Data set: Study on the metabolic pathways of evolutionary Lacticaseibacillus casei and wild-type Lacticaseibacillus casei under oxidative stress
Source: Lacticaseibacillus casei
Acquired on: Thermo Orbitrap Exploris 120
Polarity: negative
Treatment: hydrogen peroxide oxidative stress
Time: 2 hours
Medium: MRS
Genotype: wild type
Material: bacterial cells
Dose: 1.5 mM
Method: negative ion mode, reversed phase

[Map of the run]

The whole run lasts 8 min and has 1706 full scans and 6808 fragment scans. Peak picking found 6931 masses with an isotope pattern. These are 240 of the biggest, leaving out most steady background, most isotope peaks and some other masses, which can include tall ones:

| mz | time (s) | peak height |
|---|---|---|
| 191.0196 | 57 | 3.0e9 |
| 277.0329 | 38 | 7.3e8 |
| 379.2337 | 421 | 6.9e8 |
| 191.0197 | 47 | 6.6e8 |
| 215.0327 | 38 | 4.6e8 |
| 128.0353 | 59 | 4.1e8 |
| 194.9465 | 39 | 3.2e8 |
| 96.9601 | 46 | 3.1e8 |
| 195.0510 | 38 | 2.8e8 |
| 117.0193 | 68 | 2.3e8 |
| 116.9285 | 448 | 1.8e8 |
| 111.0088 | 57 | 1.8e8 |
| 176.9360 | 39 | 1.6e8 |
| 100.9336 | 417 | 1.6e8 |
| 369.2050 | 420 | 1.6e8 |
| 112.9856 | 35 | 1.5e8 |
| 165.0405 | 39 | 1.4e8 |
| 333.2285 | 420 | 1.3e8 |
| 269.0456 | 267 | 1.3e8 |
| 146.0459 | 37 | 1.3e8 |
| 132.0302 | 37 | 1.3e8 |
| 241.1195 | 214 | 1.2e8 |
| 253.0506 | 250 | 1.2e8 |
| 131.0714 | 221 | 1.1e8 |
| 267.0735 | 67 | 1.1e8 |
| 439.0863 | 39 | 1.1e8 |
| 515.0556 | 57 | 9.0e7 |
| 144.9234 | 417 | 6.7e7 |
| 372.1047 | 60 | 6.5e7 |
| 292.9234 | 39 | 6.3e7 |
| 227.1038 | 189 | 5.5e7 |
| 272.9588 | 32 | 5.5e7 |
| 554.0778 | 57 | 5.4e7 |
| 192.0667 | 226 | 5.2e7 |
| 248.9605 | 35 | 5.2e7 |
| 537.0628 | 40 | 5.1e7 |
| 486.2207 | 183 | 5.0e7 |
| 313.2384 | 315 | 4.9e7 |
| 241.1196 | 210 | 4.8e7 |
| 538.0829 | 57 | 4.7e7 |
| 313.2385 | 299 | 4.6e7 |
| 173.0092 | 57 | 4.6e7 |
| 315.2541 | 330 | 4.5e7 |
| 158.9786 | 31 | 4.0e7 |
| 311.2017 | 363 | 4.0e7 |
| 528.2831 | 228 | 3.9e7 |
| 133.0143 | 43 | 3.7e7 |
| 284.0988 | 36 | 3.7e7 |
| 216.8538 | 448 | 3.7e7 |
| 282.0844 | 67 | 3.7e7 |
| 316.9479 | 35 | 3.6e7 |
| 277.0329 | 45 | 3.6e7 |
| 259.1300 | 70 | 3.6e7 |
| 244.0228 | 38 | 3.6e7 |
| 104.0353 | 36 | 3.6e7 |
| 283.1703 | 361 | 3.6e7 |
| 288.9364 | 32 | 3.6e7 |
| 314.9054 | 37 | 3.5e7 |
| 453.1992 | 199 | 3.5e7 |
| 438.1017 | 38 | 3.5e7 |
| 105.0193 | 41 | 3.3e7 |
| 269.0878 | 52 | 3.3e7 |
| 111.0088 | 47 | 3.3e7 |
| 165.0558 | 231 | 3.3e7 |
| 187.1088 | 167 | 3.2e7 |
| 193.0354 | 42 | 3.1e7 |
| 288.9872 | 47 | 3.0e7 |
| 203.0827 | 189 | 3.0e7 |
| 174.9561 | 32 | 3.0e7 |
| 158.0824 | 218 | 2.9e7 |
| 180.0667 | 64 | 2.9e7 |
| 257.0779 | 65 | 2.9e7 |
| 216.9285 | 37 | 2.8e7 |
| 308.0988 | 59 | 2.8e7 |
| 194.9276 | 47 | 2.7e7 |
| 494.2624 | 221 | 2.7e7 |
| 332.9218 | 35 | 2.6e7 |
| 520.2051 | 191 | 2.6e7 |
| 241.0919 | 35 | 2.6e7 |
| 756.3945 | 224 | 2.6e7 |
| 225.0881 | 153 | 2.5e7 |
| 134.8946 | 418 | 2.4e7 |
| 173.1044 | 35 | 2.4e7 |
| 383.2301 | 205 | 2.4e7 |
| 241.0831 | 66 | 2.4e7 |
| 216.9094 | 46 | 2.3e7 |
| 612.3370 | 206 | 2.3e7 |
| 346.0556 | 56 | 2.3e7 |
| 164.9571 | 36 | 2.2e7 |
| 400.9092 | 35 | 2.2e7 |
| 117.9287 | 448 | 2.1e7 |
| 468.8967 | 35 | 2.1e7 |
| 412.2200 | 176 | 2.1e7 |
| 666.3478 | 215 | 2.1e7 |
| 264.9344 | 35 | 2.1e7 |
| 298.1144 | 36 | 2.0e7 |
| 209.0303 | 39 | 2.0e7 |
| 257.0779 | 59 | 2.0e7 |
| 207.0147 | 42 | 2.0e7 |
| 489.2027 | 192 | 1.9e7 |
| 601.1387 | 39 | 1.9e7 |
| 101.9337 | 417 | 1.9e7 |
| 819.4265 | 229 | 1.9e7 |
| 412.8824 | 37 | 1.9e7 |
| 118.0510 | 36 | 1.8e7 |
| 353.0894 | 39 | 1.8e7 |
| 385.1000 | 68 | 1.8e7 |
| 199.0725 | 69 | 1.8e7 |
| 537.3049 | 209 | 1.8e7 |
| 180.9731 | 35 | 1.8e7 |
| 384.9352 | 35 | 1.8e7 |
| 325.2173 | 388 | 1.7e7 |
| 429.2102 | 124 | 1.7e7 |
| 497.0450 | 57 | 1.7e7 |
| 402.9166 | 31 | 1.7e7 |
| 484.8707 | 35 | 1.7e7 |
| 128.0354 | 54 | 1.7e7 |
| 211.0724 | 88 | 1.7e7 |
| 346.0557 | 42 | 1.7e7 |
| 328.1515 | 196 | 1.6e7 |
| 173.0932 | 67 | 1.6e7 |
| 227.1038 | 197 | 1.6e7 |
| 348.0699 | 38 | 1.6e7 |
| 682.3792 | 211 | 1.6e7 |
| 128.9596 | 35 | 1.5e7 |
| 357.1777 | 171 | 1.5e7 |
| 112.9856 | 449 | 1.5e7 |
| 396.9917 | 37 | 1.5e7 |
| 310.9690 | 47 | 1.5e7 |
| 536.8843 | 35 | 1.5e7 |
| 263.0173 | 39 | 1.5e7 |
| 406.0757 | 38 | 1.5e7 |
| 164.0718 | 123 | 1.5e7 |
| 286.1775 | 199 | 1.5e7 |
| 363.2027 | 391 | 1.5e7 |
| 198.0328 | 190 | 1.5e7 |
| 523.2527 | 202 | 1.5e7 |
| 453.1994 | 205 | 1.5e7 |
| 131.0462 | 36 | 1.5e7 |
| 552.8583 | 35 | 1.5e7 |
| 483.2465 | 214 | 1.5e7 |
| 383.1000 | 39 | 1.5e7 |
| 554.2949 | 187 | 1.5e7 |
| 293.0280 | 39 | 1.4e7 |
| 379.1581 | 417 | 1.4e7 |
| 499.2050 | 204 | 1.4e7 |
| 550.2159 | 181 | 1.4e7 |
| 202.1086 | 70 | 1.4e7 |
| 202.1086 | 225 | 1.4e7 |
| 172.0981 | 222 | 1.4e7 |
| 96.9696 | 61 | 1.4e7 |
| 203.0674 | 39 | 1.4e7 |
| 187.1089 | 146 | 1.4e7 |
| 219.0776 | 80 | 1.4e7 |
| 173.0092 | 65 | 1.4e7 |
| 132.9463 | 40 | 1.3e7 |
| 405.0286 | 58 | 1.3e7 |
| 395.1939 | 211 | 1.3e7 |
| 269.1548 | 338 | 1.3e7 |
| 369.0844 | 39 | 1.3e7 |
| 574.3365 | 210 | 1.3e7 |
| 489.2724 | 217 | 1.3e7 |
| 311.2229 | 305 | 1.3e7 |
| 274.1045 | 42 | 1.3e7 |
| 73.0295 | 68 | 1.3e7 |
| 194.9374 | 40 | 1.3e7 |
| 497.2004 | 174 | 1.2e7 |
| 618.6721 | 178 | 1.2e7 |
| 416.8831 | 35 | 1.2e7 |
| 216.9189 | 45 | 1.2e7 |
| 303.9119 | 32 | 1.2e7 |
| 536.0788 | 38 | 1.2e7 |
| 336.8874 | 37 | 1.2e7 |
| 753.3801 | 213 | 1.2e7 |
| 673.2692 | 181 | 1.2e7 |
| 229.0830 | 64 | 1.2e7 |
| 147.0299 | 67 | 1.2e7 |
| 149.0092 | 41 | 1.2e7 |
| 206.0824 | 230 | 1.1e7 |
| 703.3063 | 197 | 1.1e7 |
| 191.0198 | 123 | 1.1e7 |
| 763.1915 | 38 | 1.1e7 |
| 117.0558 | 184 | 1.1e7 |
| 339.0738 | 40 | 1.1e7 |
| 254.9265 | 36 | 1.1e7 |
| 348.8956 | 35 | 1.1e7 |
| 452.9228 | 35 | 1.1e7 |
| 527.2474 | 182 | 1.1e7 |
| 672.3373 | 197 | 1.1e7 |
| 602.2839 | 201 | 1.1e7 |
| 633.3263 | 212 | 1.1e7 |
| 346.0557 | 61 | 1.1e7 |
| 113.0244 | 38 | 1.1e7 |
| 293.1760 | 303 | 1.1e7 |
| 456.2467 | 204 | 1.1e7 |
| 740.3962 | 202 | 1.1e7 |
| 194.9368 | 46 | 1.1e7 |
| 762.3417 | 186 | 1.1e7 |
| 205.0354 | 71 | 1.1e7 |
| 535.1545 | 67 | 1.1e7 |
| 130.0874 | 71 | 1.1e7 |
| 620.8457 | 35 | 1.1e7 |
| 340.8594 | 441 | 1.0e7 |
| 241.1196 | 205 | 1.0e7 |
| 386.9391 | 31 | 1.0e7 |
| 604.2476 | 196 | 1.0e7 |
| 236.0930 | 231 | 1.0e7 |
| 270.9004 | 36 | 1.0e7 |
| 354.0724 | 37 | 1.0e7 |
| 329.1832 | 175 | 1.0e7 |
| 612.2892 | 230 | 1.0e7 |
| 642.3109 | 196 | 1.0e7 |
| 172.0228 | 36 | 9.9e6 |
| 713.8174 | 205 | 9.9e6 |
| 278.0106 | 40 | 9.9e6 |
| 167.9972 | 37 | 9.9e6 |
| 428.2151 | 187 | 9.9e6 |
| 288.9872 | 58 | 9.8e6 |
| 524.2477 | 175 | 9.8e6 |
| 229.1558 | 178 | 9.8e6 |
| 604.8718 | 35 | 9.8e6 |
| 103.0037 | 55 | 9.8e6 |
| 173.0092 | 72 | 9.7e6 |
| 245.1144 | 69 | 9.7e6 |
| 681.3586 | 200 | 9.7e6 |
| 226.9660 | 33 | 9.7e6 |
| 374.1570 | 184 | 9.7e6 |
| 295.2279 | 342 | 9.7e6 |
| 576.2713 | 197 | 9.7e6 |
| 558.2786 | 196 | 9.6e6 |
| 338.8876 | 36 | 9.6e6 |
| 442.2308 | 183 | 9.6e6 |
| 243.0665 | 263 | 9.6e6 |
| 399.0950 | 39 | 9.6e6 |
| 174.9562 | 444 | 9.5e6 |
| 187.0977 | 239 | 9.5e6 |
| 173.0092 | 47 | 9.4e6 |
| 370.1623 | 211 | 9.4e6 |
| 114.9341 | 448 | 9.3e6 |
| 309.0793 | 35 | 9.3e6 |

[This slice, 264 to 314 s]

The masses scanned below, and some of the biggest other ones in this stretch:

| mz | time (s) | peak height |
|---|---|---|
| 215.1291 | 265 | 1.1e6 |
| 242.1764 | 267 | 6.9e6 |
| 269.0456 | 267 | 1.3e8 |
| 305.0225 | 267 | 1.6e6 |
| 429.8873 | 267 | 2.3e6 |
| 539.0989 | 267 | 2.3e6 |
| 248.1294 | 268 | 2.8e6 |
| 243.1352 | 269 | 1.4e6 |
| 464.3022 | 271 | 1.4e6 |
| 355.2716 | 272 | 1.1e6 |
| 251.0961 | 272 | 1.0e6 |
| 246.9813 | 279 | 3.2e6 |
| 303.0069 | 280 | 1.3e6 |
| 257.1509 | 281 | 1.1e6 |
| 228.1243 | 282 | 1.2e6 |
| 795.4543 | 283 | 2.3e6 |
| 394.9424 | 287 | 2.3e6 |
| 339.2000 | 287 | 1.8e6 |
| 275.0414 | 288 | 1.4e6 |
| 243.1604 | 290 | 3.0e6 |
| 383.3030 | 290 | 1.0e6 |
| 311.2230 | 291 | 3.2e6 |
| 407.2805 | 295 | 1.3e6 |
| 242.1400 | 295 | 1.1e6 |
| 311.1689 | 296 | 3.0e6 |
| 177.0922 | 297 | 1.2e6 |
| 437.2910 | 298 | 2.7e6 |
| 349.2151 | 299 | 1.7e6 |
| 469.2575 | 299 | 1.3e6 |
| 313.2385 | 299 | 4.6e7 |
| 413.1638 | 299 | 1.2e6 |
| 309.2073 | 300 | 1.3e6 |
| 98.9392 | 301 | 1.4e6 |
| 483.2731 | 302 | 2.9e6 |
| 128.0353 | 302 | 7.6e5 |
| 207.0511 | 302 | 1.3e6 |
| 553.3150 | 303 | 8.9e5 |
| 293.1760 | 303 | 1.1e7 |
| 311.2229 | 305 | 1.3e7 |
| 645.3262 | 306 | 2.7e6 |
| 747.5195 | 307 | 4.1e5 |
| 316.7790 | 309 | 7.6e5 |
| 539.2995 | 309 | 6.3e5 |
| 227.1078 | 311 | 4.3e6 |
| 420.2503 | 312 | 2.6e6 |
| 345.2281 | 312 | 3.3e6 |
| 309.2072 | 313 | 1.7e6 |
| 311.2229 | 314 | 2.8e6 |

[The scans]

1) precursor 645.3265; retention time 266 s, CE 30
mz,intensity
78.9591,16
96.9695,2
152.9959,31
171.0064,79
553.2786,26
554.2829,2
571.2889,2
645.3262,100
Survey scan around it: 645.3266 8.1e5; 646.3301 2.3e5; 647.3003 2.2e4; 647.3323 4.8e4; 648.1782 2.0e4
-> Formula C28H55O14P ([M-H]-), rings plus double bonds: 2. No structure assigned.
Annotated peaks: 645.3262 C28H54O14P- (precursor) | 553.2786 C25H46O11P- | 171.0064 C3H8O6P- | 152.9959 C3H6O5P- | 78.9591 O3P-

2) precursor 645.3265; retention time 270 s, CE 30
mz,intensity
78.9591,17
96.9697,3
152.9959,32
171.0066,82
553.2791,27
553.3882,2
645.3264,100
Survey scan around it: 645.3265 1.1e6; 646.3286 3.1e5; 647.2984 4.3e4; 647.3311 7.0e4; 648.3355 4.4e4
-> Formula C28H55O14P ([M-H]-), rings plus double bonds: 2. No structure assigned.
Annotated peaks: 645.3264 C28H54O14P- (precursor) | 553.2791 C25H46O11P- | 171.0066 C3H8O6P- | 152.9959 C3H6O5P- | 78.9591 O3P-

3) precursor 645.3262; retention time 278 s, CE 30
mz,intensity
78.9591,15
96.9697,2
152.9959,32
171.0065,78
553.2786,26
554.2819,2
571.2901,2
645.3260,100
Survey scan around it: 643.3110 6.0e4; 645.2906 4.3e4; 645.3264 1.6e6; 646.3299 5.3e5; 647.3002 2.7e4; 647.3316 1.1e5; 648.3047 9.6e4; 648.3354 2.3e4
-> Ion C28H54O14P-; neutral C28H55O14P, RDBE 2; structure open.
Annotated peaks: 645.3260 C28H54O14P- (precursor) | 553.2786 C25H46O11P- | 171.0065 C3H8O6P- | 152.9959 C3H6O5P- | 78.9591 O3P-

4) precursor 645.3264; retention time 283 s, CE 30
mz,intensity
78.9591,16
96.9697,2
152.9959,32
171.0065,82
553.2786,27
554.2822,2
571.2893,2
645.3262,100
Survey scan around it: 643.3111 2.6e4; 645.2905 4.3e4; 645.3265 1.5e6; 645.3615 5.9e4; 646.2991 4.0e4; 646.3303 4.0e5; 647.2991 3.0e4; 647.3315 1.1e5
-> Formula C28H55O14P ([M-H]-), rings plus double bonds: 2. No structure assigned.
Annotated peaks: 645.3262 C28H54O14P- (precursor) | 553.2786 C25H46O11P- | 171.0065 C3H8O6P- | 152.9959 C3H6O5P- | 78.9591 O3P-

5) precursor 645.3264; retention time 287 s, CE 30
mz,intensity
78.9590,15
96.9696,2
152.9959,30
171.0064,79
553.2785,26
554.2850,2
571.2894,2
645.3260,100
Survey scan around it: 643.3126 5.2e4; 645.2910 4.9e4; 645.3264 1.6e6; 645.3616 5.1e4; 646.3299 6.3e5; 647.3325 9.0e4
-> Formula only (level 4): C28H55O14P, [M-H]-.
Annotated peaks: 645.3260 C28H54O14P- (precursor) | 553.2785 C25H46O11P- | 171.0064 C3H8O6P- | 152.9959 C3H6O5P- | 78.9590 O3P-

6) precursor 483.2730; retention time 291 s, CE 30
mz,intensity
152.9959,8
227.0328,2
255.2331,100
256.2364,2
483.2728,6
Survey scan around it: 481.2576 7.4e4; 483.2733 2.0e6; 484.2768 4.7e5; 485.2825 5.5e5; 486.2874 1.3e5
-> lysophosphatidylglycerol; LPG 16:0; C22H45O9P; [M-H]-.
Annotated peaks: 483.2728 C22H44O9P- (precursor) | 255.2331 C16H31O2- | 152.9959 C3H6O5P-

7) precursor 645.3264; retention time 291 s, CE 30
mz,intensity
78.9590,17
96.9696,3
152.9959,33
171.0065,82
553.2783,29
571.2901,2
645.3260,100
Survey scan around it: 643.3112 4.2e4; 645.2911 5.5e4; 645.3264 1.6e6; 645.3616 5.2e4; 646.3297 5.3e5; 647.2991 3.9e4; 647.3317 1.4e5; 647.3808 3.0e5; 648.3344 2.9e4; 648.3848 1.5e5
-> Formula only (level 4): C28H55O14P, [M-H]-.
Annotated peaks: 645.3260 C28H54O14P- (precursor) | 553.2783 C25H46O11P- | 171.0065 C3H8O6P- | 152.9959 C3H6O5P- | 78.9590 O3P-

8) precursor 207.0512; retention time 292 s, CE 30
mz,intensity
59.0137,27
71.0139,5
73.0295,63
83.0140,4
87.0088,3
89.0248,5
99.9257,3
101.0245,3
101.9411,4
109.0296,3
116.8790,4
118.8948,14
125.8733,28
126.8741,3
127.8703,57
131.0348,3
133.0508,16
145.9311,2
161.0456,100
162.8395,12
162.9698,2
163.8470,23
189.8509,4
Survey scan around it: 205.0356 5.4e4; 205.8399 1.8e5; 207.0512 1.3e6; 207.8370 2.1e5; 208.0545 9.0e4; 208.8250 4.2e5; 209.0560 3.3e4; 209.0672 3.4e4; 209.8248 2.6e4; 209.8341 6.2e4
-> Ion formula C7H11O7-; adduct and structure open.
Annotated peaks: 161.0456 C6H9O5- | 133.0508 C5H9O4- | 89.0248 C3H5O3- | 73.0295 C3H5O2- | 71.0139 C3H3O2- | 59.0137 C2H3O2-

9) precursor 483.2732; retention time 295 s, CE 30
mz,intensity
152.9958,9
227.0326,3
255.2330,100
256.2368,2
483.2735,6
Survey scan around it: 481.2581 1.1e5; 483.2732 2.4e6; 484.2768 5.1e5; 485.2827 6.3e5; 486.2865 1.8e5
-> Fragments are those of a lysophosphatidylglycerol. Mass fits LPG 16:0, C22H45O9P, as [M-H]-.
Annotated peaks: 483.2735 C22H44O9P- (precursor) | 255.2330 C16H31O2- | 152.9958 C3H6O5P-

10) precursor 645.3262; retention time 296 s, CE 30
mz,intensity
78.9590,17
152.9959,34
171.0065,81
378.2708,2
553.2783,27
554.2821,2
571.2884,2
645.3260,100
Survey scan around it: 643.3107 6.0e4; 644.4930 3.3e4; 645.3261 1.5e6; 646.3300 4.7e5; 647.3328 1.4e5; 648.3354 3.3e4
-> Formula C28H55O14P ([M-H]-), rings plus double bonds: 2. No structure assigned.
Annotated peaks: 645.3260 C28H54O14P- (precursor) | 553.2783 C25H46O11P- | 171.0065 C3H8O6P- | 152.9959 C3H6O5P- | 78.9590 O3P-

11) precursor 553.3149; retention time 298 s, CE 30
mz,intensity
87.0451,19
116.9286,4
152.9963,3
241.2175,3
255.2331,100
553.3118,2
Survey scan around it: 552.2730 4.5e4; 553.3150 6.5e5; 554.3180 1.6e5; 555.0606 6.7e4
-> Tentative composition C26H50O10P-.
Annotated peaks: 553.3118 C26H50O10P- (precursor) | 255.2331 C16H31O2- | 87.0451 C4H7O2-

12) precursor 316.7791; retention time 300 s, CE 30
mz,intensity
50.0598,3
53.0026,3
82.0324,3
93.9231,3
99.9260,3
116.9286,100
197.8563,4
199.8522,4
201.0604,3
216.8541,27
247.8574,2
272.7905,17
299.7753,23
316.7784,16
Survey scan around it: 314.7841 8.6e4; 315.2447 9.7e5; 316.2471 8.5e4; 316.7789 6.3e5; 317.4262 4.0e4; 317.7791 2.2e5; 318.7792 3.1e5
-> Reads as inorganic or metal-containing ion.

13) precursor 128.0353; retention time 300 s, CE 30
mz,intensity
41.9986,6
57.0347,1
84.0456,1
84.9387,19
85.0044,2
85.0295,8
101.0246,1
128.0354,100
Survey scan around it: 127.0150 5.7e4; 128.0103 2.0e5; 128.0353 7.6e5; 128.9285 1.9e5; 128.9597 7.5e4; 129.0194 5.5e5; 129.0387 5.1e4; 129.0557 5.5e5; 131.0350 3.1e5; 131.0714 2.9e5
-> Ion formula C5H6NO3-; adduct and structure open.

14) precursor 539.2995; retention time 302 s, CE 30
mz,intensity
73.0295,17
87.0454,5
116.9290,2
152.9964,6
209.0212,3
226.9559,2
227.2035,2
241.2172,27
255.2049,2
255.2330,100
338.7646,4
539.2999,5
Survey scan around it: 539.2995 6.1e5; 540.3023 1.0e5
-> Ion C25H48O10P-, likely [M-H]- of C25H49O10P; structure open. Likely class: Glycerophospholipids.
Annotated peaks: 539.2999 C25H48O10P- (precursor) | 255.2330 C16H31O2- | 241.2172 C15H29O2- | 152.9964 C3H6O5P- | 87.0454 C4H7O2- | 73.0295 C3H5O2-

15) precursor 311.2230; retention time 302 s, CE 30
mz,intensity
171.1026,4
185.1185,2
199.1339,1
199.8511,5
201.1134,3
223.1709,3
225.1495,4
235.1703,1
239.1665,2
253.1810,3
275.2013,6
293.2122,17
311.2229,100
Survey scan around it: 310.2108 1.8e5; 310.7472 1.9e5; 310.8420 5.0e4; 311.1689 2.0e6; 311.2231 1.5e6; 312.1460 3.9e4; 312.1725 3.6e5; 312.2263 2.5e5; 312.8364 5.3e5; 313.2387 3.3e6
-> Tentatively the lipid FA 18:2;O2 (C18H32O4, [M-H]-). The spectrum may be mixed.
Annotated peaks: 311.2229 C18H31O4- (precursor) | 293.2122 C18H29O3- | 275.2013 C18H27O2- | 253.1810 C15H25O3- | 235.1703 C15H23O2- | 225.1495 C13H21O3- | 223.1709 C14H23O2- | 201.1134 C10H17O4- | 199.1339 C11H19O3- | 185.1185 C10H17O3- | 171.1026 C9H15O3-

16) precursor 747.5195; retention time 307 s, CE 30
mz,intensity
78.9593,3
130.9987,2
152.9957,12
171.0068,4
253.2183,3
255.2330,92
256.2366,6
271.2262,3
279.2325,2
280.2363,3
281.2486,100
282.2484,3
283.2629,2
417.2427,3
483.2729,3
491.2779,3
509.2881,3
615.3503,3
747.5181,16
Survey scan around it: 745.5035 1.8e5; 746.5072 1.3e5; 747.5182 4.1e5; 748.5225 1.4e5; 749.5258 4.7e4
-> Lipid: PG 16:0_18:1 (C40H77O10P, [M-H]-).
Annotated peaks: 747.5181 C40H76O10P- (precursor) | 281.2486 C18H33O2- | 255.2330 C16H31O2- | 152.9957 C3H6O5P-

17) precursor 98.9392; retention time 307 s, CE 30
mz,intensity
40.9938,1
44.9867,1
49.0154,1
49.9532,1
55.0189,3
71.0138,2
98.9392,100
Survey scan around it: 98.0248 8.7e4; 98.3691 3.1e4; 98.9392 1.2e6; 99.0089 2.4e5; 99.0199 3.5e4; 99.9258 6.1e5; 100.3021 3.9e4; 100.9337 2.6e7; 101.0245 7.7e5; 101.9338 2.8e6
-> No formula scored well. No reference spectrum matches.

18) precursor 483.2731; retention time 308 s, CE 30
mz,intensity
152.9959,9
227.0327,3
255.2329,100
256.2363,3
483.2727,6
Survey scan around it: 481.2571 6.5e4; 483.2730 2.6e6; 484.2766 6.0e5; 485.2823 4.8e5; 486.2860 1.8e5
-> Level 3: LPG 16:0 | C22H45O9P | [M-H]-.
Annotated peaks: 483.2727 C22H44O9P- (precursor) | 255.2329 C16H31O2- | 152.9959 C3H6O5P-

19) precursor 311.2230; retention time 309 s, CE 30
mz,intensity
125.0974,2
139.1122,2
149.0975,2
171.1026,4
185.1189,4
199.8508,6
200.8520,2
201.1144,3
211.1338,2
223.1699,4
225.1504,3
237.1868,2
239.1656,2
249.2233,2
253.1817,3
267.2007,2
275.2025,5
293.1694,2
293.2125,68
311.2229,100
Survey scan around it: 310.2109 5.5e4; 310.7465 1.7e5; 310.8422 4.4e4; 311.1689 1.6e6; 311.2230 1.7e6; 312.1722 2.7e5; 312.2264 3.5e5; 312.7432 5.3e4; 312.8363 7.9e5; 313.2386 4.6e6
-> Ion C18H31O4-, likely [M-H]- of C18H32O4; structure open.
Annotated peaks: 311.2229 C18H31O4- (precursor) | 293.2125 C18H29O3- | 275.2025 C18H27O2- | 253.1817 C15H25O3- | 225.1504 C13H21O3- | 223.1699 C14H23O2- | 185.1189 C10H17O3- | 171.1026 C9H15O3-

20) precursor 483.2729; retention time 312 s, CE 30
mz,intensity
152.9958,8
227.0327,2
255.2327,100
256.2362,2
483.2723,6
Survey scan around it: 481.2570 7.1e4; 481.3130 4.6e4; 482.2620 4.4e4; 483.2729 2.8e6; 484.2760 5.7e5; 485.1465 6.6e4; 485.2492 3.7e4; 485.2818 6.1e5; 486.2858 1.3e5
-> LPG 16:0, C22H45O9P, [M-H]-; lysophosphatidylglycerol by its class-specific fragments.
Annotated peaks: 483.2723 C22H44O9P- (precursor) | 255.2327 C16H31O2- | 152.9958 C3H6O5P-

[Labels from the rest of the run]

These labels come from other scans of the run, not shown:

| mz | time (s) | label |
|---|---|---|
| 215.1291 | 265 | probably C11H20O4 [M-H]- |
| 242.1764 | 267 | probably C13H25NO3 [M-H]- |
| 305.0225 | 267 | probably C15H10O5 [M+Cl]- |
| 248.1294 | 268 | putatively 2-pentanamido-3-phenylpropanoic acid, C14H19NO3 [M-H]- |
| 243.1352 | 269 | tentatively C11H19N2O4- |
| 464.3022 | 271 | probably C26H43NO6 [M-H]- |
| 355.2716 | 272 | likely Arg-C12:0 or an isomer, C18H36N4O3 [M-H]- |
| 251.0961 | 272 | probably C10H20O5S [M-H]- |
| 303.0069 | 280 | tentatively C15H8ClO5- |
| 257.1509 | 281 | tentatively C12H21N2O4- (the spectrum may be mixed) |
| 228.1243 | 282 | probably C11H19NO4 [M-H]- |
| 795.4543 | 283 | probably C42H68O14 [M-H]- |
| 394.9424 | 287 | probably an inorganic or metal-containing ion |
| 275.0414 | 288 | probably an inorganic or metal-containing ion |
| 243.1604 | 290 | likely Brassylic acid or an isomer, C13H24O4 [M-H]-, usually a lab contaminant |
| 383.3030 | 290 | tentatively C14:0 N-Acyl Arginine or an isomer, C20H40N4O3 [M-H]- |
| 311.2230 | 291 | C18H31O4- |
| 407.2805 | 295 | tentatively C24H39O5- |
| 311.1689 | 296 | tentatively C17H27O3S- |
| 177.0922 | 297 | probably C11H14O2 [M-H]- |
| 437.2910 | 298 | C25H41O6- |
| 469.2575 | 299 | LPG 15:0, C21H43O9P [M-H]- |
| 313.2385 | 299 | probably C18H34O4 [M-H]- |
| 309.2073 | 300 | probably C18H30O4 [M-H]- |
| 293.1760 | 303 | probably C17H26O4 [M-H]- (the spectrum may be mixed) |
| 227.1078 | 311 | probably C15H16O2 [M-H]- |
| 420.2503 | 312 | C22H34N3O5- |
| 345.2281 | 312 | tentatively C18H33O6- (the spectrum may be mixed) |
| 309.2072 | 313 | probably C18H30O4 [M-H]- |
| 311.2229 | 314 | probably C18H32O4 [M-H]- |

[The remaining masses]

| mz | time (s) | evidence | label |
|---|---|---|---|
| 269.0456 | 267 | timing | probably [M-H]- of the molecule that gives 305.0225 (C15H10O5) |
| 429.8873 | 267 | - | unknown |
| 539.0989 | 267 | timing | probably [2M-H]- of the molecule that gives 305.0225 (C15H10O5) |
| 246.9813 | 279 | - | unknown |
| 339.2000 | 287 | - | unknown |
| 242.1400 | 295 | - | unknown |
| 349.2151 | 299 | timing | probably [M+Cl]- of the molecule that gives 313.2385 (C18H34O4) |
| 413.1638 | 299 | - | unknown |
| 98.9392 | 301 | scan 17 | unknown |
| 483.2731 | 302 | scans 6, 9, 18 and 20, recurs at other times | LPG 16:0, C22H45O9P [M-H]- (perhaps background, or a peak's tail) |
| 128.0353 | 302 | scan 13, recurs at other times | probably C5H6NO3- (perhaps background, or a peak's tail) |
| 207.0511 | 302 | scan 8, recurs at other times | C7H11O7- (perhaps background, or a peak's tail) |
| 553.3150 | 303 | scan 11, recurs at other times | tentatively C26H50O10P- (perhaps background, or a peak's tail) |
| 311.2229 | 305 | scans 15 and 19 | tentatively FA 18:2;O2, C18H32O4 [M-H]- (the spectrum may be mixed) |
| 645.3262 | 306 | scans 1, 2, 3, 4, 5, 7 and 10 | probably C28H55O14P [M-H]- |
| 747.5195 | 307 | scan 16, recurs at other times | PG 16:0_18:1 or its isomer BMP, C40H77O10P [M-H]- (perhaps background, or a peak's tail) |
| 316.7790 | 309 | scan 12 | probably an inorganic or metal-containing ion |
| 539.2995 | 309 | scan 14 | probably C25H49O10P [M-H]- |

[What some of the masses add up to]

- At 267 s, 3 masses probably come from one molecule, C15H10O5: 305.0225 [M+Cl]-, 269.0456 [M-H]- and 539.0989 [2M-H]-.
- At 299 s, 2 masses probably come from one molecule, C18H34O4: 313.2385 [M-H]- and 349.2151 [M+Cl]-.